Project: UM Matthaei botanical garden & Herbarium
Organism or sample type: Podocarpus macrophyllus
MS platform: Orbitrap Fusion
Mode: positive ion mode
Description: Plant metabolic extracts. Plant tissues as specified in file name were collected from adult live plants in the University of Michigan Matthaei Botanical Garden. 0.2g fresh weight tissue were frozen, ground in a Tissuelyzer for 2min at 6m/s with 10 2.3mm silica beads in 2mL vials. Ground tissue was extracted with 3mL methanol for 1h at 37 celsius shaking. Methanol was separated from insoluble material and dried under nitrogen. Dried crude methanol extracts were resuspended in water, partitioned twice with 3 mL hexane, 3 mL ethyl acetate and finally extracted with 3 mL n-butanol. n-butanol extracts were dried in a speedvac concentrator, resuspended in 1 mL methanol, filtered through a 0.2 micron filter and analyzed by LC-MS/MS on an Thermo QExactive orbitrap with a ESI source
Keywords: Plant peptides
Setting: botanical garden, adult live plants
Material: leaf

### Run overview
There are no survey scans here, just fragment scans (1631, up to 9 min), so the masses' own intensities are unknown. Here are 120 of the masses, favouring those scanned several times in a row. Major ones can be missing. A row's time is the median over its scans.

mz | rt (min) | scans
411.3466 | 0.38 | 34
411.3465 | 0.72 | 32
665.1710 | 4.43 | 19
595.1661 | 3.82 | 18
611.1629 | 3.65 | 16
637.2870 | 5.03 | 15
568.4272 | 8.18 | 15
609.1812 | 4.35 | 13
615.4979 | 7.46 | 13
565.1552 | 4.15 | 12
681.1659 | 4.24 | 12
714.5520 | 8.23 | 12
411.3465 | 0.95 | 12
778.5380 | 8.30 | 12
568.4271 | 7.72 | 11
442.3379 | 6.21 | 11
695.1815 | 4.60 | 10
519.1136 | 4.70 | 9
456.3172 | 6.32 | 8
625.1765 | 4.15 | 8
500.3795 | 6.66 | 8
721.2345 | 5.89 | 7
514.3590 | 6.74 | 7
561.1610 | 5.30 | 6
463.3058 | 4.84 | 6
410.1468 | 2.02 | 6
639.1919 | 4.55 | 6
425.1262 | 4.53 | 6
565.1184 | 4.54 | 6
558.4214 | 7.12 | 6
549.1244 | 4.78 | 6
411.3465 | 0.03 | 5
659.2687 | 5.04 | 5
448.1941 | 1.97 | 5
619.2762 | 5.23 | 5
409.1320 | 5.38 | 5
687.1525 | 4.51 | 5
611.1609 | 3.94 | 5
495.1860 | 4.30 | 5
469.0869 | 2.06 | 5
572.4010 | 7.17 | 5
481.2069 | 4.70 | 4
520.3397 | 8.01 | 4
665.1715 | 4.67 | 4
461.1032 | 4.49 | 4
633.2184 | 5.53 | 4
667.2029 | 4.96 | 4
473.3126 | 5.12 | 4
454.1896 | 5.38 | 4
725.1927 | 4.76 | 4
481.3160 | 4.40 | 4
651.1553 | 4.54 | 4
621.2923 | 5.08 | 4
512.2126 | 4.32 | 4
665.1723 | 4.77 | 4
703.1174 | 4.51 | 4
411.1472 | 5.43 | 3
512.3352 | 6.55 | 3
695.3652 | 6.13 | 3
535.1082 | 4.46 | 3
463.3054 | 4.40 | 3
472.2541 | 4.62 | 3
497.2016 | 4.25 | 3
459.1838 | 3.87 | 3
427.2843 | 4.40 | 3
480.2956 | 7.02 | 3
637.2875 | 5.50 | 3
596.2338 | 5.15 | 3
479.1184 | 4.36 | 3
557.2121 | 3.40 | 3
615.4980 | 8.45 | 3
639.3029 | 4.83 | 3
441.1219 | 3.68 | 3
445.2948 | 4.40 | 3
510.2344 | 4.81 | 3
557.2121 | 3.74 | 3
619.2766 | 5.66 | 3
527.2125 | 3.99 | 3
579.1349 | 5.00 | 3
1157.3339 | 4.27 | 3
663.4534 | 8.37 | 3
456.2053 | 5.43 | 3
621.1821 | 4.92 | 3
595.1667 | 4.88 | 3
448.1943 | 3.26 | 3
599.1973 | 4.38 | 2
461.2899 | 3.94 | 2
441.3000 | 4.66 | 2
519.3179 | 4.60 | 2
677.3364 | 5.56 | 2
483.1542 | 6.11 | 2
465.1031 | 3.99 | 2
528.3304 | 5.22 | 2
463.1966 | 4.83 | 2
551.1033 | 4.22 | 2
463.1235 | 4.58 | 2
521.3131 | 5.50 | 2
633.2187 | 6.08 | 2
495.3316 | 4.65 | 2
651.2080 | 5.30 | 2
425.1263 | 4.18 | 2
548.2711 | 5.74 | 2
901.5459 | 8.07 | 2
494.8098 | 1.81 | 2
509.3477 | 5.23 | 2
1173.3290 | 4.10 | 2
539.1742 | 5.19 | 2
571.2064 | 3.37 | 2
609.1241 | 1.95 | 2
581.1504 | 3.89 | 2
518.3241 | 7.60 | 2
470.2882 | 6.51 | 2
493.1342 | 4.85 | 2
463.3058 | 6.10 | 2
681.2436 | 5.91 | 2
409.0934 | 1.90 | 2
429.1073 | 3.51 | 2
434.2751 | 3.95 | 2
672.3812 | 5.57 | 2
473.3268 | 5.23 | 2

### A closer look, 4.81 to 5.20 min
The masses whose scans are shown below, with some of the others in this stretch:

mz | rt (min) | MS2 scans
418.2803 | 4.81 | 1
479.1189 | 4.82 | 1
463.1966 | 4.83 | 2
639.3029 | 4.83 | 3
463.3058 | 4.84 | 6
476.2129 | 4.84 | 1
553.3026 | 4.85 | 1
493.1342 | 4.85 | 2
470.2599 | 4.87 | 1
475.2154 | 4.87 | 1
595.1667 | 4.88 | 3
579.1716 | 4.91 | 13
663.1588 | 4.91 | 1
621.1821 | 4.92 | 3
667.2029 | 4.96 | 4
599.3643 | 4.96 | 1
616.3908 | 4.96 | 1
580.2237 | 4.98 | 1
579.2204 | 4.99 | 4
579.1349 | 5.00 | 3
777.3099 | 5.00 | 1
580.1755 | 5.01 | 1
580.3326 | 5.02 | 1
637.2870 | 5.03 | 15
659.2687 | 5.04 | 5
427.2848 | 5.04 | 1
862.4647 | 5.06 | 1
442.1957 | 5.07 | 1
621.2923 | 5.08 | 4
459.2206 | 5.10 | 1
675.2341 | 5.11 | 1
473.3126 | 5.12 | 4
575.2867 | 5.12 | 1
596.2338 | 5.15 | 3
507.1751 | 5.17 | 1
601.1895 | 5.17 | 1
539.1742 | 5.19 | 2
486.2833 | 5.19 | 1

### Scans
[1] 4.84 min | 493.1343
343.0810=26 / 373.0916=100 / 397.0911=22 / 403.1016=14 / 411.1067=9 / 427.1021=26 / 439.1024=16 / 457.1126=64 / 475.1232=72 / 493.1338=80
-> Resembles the [M+H]+ spectrum of 2'-Hydroxygenistein 8-C-glucoside (O=c1c(-c2ccc(O)cc2O)coc2c(C3OC(CO)C(O)C(O)C3O)c(O)cc(O)c12, m/z 449.1078); the precursor differs by +C2H4O. So [M+H]+ of C23H24O12. The formula is firmer than the structure.
Peak assignments: 343.0810 = C18H15O7+; 373.0916 = C19H17O8+; 427.1021 = C22H19O9+; 439.1024 = C23H19O9+ (loss of 3 H2O); 457.1126 = C23H21O10+ (loss of 2 H2O); 475.1232 = C23H23O11+ (loss of H2O); 493.1338 = precursor

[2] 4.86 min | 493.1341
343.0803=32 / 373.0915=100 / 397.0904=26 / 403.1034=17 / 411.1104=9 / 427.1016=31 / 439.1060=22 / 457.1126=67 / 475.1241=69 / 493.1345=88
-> The ion is C23H25O12+. Confidence 1.00. Likely class: Flavonoids.
Peak assignments: 373.0915 = C19H17O8+; 403.1034 = C20H19O9+ (loss of C3H6O3); 457.1126 = C23H21O10+ (loss of 2 H2O); 475.1241 = C23H23O11+ (loss of H2O); 493.1345 = precursor

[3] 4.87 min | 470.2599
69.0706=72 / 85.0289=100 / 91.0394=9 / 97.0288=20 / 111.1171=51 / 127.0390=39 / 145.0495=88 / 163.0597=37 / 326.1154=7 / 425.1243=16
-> Likely formula C20H36O11 ([M+NH4]+, ion C20H40NO11+). Confidence 0.99. Likely class: Fatty Acyls.
Peak assignments: 69.0706 = C5H9+; 85.0289 = C4H5O2+; 91.0394 = C3H7O3+; 97.0288 = C5H5O2+; 111.1171 = C8H15+; 127.0390 = C6H7O3+; 145.0495 = C6H9O4+; 163.0597 = C6H11O5+

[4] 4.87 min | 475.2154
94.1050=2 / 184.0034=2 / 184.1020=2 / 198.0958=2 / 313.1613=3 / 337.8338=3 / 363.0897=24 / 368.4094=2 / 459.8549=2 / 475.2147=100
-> Comes out with scan 3, and together they fit one molecule, C20H36O11, as [M+NH4]+ there and [M+Na]+ here. So this ion is probably C20H36NaO11+.
Peak assignments: 363.0897 = C12H20NaO11+; 475.2147 = precursor

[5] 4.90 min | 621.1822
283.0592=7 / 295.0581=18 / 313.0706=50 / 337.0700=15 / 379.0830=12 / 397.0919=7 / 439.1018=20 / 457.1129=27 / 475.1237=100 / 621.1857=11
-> Likely formula C29H32O15 ([M+H]+, ion C29H33O15+). Confidence 1.00. Likely class: Flavonoids.
Candidates for C29H32O15 [M+H]+, with the chance of each: Vitexin 2''-O-rhamnoside 6''-acetate, CC(=O)OCC1OC(c2c(O)cc(O)c3c(=O)cc(-c4ccc(O)cc4)oc23)C(OC2OC(C)C(O)C(O)C2O)C(O)C1O 0.08; CC(=O)OCC1OC(c2c(O)cc3oc(-c4ccc(O)cc4)cc(=O)c3c2O)C(OC2OC(C)C(O)C(O)C2O)C(O)C1O (in silico) 0.07; other 0.85
Peak assignments: 313.0706 = C17H13O6+; 397.0919 = C21H17O8+; 439.1018 = C23H19O9+; 457.1129 = C23H21O10+; 475.1237 = C23H23O11+; 621.1857 = precursor

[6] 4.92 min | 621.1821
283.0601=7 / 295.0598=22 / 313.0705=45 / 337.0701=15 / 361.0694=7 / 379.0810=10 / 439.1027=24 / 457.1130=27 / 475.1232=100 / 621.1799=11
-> Likely formula C29H32O15 ([M+H]+, ion C29H33O15+). Confidence 1.00.
Candidates for C29H32O15 [M+H]+, with the chance of each: Vitexin 2''-O-rhamnoside 6''-acetate, CC(=O)OCC1OC(c2c(O)cc(O)c3c(=O)cc(-c4ccc(O)cc4)oc23)C(OC2OC(C)C(O)C(O)C2O)C(O)C1O 0.08; CC(=O)OCC1OC(c2c(O)cc3oc(-c4ccc(O)cc4)cc(=O)c3c2O)C(OC2OC(C)C(O)C(O)C2O)C(O)C1O (in silico) 0.07; other 0.85
Peak assignments: 283.0601 = C16H11O5+; 295.0598 = C17H11O5+; 313.0705 = C17H13O6+; 337.0701 = C19H13O6+; 379.0810 = C21H15O7+; 439.1027 = C23H19O9+; 457.1130 = C23H21O10+; 475.1232 = C23H23O11+; 621.1799 = precursor

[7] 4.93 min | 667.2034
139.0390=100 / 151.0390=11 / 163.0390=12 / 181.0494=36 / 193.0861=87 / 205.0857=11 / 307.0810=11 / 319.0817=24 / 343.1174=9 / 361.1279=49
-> Likely formula C34H34O14 ([M+H]+, ion C34H35O14+). Confidence 0.98. Likely class: Flavonoids.
Peak assignments: 139.0390 = C7H7O3+; 151.0390 = C8H7O3+; 163.0390 = C9H7O3+; 181.0494 = C9H9O4+; 193.0861 = C11H13O3+; 205.0857 = C12H13O3+; 307.0810 = C15H15O7+; 319.0817 = C16H15O7+; 343.1174 = C19H19O6+; 361.1279 = C19H21O7+

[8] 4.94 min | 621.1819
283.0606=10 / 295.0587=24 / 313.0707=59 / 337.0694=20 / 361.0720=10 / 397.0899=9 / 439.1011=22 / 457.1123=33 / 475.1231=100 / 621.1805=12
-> Likely formula C29H32O15 ([M+H]+, ion C29H33O15+). Confidence 1.00. Likely class: Flavonoids.
Candidates for C29H32O15 [M+H]+, with the chance of each: Vitexin 2''-O-rhamnoside 6''-acetate, CC(=O)OCC1OC(c2c(O)cc(O)c3c(=O)cc(-c4ccc(O)cc4)oc23)C(OC2OC(C)C(O)C(O)C2O)C(O)C1O 0.08; CC(=O)OCC1OC(c2c(O)cc3oc(-c4ccc(O)cc4)cc(=O)c3c2O)C(OC2OC(C)C(O)C(O)C2O)C(O)C1O (in silico) 0.07; other 0.85
Peak assignments: 283.0606 = C16H11O5+; 313.0707 = C17H13O6+; 457.1123 = C23H21O10+; 475.1231 = C23H23O11+; 621.1805 = precursor

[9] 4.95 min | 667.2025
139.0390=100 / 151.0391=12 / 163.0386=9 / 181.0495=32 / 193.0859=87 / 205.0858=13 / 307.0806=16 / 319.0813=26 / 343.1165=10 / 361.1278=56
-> Likely formula C34H34O14 ([M+H]+, ion C34H35O14+). Confidence 0.98. Likely class: Flavonoids.
Peak assignments: 139.0390 = C7H7O3+; 151.0391 = C8H7O3+; 163.0386 = C9H7O3+; 181.0495 = C9H9O4+; 193.0859 = C11H13O3+; 205.0858 = C12H13O3+; 319.0813 = C16H15O7+; 361.1278 = C19H21O7+

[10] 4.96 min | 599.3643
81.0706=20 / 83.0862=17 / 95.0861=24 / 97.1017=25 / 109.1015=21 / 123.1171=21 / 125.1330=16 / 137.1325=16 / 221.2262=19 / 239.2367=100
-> Ranked ion formulas (unconfirmed): C28H55O13+ 0.66; C39H52O3P+ 0.12. If right, neutral C28H54O13, [M+H]+. Under C28H55O13+: fragment formulas: 239.2367 C16H31O+, 221.2262 C16H29+, 137.1325 C10H17+, 125.1330 C9H17+, 123.1171 C9H15+, 109.1015 C8H13+, 97.1017 C7H13+, 95.0861 C7H11+, 83.0862 C6H11+, 81.0706 C6H9+. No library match.

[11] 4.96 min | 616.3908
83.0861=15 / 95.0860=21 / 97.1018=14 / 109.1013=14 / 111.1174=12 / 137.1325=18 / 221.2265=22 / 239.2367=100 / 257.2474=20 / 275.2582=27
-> Fragments with one fitting formula: 137.1325 C10H17+, 111.1174 C8H15+, 109.1013 C8H13+, 95.0860 C7H11+. Ranked ion formulas (unconfirmed): C28H58NO13+ 0.48. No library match.

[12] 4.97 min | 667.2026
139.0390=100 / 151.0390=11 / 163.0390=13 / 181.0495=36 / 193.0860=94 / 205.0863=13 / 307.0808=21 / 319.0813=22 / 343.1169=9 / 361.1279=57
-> Likely formula C34H34O14 ([M+H]+, ion C34H35O14+). Confidence 0.98. Likely class: Flavonoids.
Peak assignments: 139.0390 = C7H7O3+; 151.0390 = C8H7O3+; 163.0390 = C9H7O3+; 181.0495 = C9H9O4+; 193.0860 = C11H13O3+; 205.0863 = C12H13O3+; 307.0808 = C15H15O7+; 319.0813 = C16H15O7+; 361.1279 = C19H21O7+

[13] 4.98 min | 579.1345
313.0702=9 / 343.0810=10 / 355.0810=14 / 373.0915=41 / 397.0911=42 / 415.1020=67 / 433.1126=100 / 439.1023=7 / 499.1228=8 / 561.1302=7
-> Likely formula C26H26O15 ([M+H]+, ion C26H27O15+). Confidence 0.98.
Peak assignments: 313.0702 = C17H13O6+; 343.0810 = C18H15O7+; 355.0810 = C19H15O7+; 373.0915 = C19H17O8+; 415.1020 = C21H19O9+; 433.1126 = C21H21O10+; 439.1023 = C23H19O9+; 499.1228 = C25H23O11+ (loss of CH4O4)

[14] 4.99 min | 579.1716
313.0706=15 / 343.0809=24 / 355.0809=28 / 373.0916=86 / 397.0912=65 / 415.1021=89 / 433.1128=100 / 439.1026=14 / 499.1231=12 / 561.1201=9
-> Formula C27H30O14, ion [M+H]+. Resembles Vitexin-2''-O-rhamnoside (CC1OC(OC2C(c3c(O)cc(O)c4c(=O)cc(-c5ccc(O)cc5)oc34)OC(CO)C(O)C2O)C(O)C(O)C1O) but not peak for peak; possibly an isomer.
Peak assignments: 313.0706 = C17H13O6+; 343.0809 = C18H15O7+; 355.0809 = C19H15O7+; 397.0912 = C21H17O8+; 415.1021 = C21H19O9+; 433.1128 = C21H21O10+

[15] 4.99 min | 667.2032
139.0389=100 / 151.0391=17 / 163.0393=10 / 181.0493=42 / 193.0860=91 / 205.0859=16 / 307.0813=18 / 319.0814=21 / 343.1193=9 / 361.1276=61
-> Likely formula C34H34O14 ([M+H]+, ion C34H35O14+). Confidence 0.98. Likely class: Flavonoids.
Peak assignments: 139.0389 = C7H7O3+; 151.0391 = C8H7O3+; 163.0393 = C9H7O3+; 181.0493 = C9H9O4+; 193.0860 = C11H13O3+; 205.0859 = C12H13O3+; 307.0813 = C15H15O7+; 319.0814 = C16H15O7+; 361.1276 = C19H21O7+

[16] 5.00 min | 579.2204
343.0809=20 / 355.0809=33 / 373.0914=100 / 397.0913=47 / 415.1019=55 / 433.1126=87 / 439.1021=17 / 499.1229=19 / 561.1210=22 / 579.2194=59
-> Ranked ion formulas (unconfirmed): C30H36NaO10+ 0.35. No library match.

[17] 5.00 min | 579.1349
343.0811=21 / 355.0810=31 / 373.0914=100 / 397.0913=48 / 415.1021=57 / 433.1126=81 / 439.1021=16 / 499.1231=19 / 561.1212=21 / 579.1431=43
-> Likely formula C26H26O15 ([M+H]+, ion C26H27O15+). Confidence 0.98.
Peak assignments: 343.0811 = C18H15O7+; 355.0810 = C19H15O7+; 373.0914 = C19H17O8+; 397.0913 = C21H17O8+; 415.1021 = C21H19O9+; 433.1126 = C21H21O10+; 439.1021 = C23H19O9+; 499.1231 = C25H23O11+ (loss of CH4O4)

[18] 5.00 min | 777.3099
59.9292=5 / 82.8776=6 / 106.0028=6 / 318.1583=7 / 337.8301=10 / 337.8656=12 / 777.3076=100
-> Best ion formula, uncertain: C40H50NaO14+. This scan alone may not settle the call.

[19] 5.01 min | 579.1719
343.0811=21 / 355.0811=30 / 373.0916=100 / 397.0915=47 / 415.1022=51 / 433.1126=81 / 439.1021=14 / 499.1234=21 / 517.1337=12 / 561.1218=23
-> Tentatively Vitexin-2''-O-rhamnoside, CC1OC(OC2C(c3c(O)cc(O)c4c(=O)cc(-c5ccc(O)cc5)oc34)OC(CO)C(O)C2O)C(O)C(O)C1O or a related isomer (C27H30O14, [M+H]+). Confidence 0.58. Likely class: Flavonoids.
Peak assignments: 343.0811 = C18H15O7+; 355.0811 = C19H15O7+; 373.0916 = C19H17O8+; 397.0915 = C21H17O8+; 415.1022 = C21H19O9+; 433.1126 = C21H21O10+; 499.1234 = C25H23O11+; 517.1337 = C25H25O12+ (loss of C2H6O2)

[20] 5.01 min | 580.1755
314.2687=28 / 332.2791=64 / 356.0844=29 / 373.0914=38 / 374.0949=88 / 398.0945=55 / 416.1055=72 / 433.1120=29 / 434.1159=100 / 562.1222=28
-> Best ion formula, uncertain: C27H31O14+. The selected precursor is its M+1 isotope peak.

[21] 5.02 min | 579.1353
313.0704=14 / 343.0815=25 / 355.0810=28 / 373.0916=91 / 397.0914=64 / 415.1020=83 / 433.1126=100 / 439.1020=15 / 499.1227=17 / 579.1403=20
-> Likely formula C26H26O15 ([M+H]+, ion C26H27O15+). Confidence 0.98.
Peak assignments: 313.0704 = C17H13O6+; 343.0815 = C18H15O7+; 355.0810 = C19H15O7+; 373.0916 = C19H17O8+; 397.0914 = C21H17O8+; 415.1020 = C21H19O9+; 433.1126 = C21H21O10+; 439.1020 = C23H19O9+; 499.1227 = C25H23O11+ (loss of CH4O4); 579.1403 = precursor

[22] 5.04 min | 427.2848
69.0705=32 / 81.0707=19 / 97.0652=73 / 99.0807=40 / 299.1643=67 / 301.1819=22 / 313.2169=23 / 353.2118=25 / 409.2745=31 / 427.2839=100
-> The ion is C27H39O4+. Confidence 0.99. Likely class: Steroids and steroid derivatives.
Peak assignments: 69.0705 = C5H9+; 81.0707 = C6H9+; 97.0652 = C6H9O+; 99.0807 = C6H11O+; 299.1643 = C19H23O3+; 313.2169 = C21H29O2+; 353.2118 = C23H29O3+ (loss of C4H10O); 409.2745 = C27H37O3+ (loss of H2O); 427.2839 = precursor

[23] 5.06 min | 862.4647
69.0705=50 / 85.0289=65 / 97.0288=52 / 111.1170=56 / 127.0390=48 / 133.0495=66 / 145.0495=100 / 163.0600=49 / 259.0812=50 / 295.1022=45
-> Best ion formula, uncertain: C38H72NO20+. Confidence 0.54.
Peak assignments: 69.0705 = C5H9+; 85.0289 = C4H5O2+; 97.0288 = C5H5O2+; 111.1170 = C8H15+; 127.0390 = C6H7O3+; 133.0495 = C5H9O4+; 145.0495 = C6H9O4+; 163.0600 = C6H11O5+; 259.0812 = C11H15O7+; 295.1022 = C11H19O9+

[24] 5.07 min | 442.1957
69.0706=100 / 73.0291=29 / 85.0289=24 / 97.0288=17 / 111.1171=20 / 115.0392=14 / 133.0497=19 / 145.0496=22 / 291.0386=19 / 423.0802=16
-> Fragments with one fitting formula: 145.0496 C6H9O4+, 133.0497 C5H9O4+, 115.0392 C5H7O3+, 111.1171 C8H15+, 97.0288 C5H5O2+, 85.0289 C4H5O2+. Formula: undetermined. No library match.

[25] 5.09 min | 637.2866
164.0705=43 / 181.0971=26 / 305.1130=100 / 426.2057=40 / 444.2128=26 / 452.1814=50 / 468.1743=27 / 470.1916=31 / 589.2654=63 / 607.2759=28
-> Likely formula C33H40N4O9 ([M+H]+, ion C33H41N4O9+). This scan alone may not settle the call. Confidence 0.78.
Peak assignments: 164.0705 = C9H10NO2+; 181.0971 = C9H13N2O2+; 305.1130 = C15H17N2O5+; 444.2128 = C23H30N3O6+; 452.1814 = C24H26N3O6+; 470.1916 = C24H28N3O7+; 589.2654 = C32H37N4O7+ (loss of CH4O2); 607.2759 = C32H39N4O8+ (loss of CH2O)

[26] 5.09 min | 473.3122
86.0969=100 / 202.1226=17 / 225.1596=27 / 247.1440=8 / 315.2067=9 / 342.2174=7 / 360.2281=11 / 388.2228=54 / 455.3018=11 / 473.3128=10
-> Likely formula C26H40N4O4 ([M+H]+, ion C26H41N4O4+). Confidence 0.97.
Peak assignments: 86.0969 = C5H12N+; 202.1226 = C13H16NO+; 225.1596 = C12H21N2O2+; 247.1440 = C14H19N2O2+; 315.2067 = C19H27N2O2+; 342.2174 = C20H28N3O2+; 360.2281 = C20H30N3O3+; 388.2228 = C21H30N3O4+ (loss of C5H11N); 455.3018 = C26H39N4O3+ (loss of H2O); 473.3128 = precursor

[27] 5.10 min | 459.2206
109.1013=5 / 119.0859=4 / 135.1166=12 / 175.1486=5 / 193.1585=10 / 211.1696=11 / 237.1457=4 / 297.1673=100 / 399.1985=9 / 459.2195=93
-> Likely formula C20H36O10 ([M+Na]+, ion C20H36NaO10+). This ion alone may not settle the call. Confidence 0.81.
Peak assignments: 109.1013 = C8H13+; 119.0859 = C9H11+; 135.1166 = C10H15+; 175.1486 = C13H19+; 193.1585 = C13H21O+; 211.1696 = C13H23O2+; 237.1457 = C12H22NaO3+; 297.1673 = C14H26NaO5+; 399.1985 = C18H32NaO8+ (loss of C2H4O2); 459.2195 = precursor

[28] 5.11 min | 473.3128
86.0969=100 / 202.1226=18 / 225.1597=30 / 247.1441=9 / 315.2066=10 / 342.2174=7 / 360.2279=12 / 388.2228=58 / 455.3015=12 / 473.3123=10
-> Likely formula C26H40N4O4 ([M+H]+, ion C26H41N4O4+). Confidence 0.97.
Peak assignments: 86.0969 = C5H12N+; 202.1226 = C13H16NO+; 225.1597 = C12H21N2O2+; 247.1441 = C14H19N2O2+; 315.2066 = C19H27N2O2+; 342.2174 = C20H28N3O2+; 360.2279 = C20H30N3O3+; 388.2228 = C21H30N3O4+ (loss of C5H11N); 455.3015 = C26H39N4O3+ (loss of H2O); 473.3123 = precursor

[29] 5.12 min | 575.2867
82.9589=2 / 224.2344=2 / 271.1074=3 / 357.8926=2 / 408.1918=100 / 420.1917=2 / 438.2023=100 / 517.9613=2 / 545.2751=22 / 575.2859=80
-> Best ion formula, uncertain: C32H39N4O6+. Confidence 0.63.
Peak assignments: 408.1918 = C23H26N3O4+; 438.2023 = C24H28N3O5+; 545.2751 = C31H37N4O5+ (loss of CH2O); 575.2859 = precursor

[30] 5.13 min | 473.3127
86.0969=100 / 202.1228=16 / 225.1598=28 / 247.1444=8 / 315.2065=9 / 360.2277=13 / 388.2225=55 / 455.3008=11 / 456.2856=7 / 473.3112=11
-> Likely formula C26H40N4O4 ([M+H]+, ion C26H41N4O4+). Confidence 0.97.
Peak assignments: 86.0969 = C5H12N+; 202.1228 = C13H16NO+; 225.1598 = C12H21N2O2+; 247.1444 = C14H19N2O2+; 315.2065 = C19H27N2O2+; 360.2277 = C20H30N3O3+; 388.2225 = C21H30N3O4+ (loss of C5H11N); 456.2856 = C26H38N3O4+ (loss of NH3); 473.3112 = precursor

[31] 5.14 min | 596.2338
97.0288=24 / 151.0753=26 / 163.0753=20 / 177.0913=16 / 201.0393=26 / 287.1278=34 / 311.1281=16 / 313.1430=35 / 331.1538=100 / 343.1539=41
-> Likely formula C28H34O13 ([M+NH4]+, ion C28H38NO13+). Confidence 0.95.
Peak assignments: 97.0288 = C5H5O2+; 151.0753 = C9H11O2+; 163.0753 = C10H11O2+; 177.0913 = C11H13O2+; 201.0393 = C8H9O6+; 287.1278 = C17H19O4+; 311.1281 = C19H19O4+; 313.1430 = C19H21O4+; 331.1538 = C19H23O5+; 343.1539 = C20H23O5+

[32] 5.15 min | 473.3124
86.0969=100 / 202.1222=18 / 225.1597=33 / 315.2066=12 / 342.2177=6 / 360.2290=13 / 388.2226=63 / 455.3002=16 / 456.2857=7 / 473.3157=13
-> Likely formula C26H40N4O4 ([M+H]+, ion C26H41N4O4+). Confidence 0.97.
Peak assignments: 86.0969 = C5H12N+; 202.1222 = C13H16NO+; 225.1597 = C12H21N2O2+; 315.2066 = C19H27N2O2+; 342.2177 = C20H28N3O2+; 360.2290 = C20H30N3O3+; 388.2226 = C21H30N3O4+ (loss of C5H11N); 456.2857 = C26H38N3O4+ (loss of NH3); 473.3157 = precursor

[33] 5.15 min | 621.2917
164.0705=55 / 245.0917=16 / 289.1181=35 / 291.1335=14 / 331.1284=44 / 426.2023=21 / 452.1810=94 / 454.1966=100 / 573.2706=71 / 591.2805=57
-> The ion is C32H45O12+. This scan alone may not settle the call.

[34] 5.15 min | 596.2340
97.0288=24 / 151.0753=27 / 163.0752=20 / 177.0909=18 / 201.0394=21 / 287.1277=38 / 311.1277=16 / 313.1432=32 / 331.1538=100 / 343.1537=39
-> Likely formula C28H34O13 ([M+NH4]+, ion C28H38NO13+). Confidence 0.95. Likely class: 2-arylbenzofuran flavonoids.
Peak assignments: 97.0288 = C5H5O2+; 151.0753 = C9H11O2+; 163.0752 = C10H11O2+; 177.0909 = C11H13O2+; 201.0394 = C8H9O6+; 287.1277 = C17H19O4+; 311.1277 = C19H19O4+; 313.1432 = C19H21O4+; 331.1538 = C19H23O5+; 343.1537 = C20H23O5+

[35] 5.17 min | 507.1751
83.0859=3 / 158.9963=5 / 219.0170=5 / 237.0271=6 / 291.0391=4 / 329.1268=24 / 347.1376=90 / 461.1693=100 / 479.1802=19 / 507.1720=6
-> Losses from the precursor: CO to 479.1802, CH2O2 to 461.1693. Formula: undetermined. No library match.

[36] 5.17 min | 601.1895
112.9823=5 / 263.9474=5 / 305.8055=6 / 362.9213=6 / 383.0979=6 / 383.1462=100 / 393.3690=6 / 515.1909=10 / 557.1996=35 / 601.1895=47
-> Elutes with scan 31, and together they fit one molecule, C28H34O13, as [M+NH4]+ there and [M+Na]+ here. So this ion is probably C28H34NaO13+.
Peak assignments: 383.0979 = C17H19O10+; 383.1462 = C20H24NaO6+; 557.1996 = C27H34NaO11+ (loss of CO2); 601.1895 = precursor

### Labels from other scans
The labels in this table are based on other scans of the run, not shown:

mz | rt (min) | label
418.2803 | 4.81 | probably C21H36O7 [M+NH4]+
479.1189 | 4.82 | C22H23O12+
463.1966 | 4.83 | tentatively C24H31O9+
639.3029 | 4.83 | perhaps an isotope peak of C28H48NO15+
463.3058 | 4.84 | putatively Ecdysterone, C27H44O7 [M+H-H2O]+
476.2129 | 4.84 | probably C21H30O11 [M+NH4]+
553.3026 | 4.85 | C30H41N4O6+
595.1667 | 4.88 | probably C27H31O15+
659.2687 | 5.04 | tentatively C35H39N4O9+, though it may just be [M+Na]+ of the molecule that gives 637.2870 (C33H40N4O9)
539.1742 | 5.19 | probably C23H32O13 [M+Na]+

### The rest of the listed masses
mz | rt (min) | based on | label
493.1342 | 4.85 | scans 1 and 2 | probably C23H24O12 [M+H]+
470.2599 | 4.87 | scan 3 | probably C20H36O11 [M+NH4]+
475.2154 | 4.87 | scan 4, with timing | probably [M+Na]+ of the molecule that gives 470.2599 (C20H36O11)
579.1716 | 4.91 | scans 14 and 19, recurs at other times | tentatively Vitexin-2''-O-rhamnoside or an isomer, C27H30O14 [M+H]+ (perhaps background, or a peak's tail)
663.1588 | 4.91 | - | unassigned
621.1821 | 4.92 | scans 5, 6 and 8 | probably C29H32O15 [M+H]+
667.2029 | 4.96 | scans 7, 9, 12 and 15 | probably C34H34O14 [M+H]+
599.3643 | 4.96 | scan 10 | unassigned
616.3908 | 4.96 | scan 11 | unassigned
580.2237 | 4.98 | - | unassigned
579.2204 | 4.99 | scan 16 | unassigned
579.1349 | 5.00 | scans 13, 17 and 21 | probably C26H26O15 [M+H]+
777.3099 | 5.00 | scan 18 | tentatively C40H50NaO14+
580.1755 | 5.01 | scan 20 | perhaps an isotope peak of C27H31O14+
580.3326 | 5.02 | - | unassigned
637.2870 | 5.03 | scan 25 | probably C33H40N4O9 [M+H]+
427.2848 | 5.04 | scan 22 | C27H39O4+
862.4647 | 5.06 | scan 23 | tentatively C38H72NO20+
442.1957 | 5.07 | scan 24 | unassigned
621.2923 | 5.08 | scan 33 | probably C32H45O12+
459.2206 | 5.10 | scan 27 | probably C20H36O10 [M+Na]+
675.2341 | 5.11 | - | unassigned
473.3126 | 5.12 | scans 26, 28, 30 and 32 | probably C26H40N4O4 [M+H]+
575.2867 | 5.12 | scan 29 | tentatively C32H39N4O6+
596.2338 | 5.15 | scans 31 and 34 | probably C28H34O13 [M+NH4]+
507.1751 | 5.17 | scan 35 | unassigned
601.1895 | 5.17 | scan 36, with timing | probably [M+Na]+ of the molecule that gives 596.2338 (C28H34O13)
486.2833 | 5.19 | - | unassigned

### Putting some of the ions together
- At 4.87 min, 2 masses probably come from one molecule, C20H36O11: 470.2599 [M+NH4]+ and 475.2154 [M+Na]+.
- At 5.15 min, 2 masses probably come from one molecule, C28H34O13: 596.2338 [M+NH4]+ and 601.1895 [M+Na]+.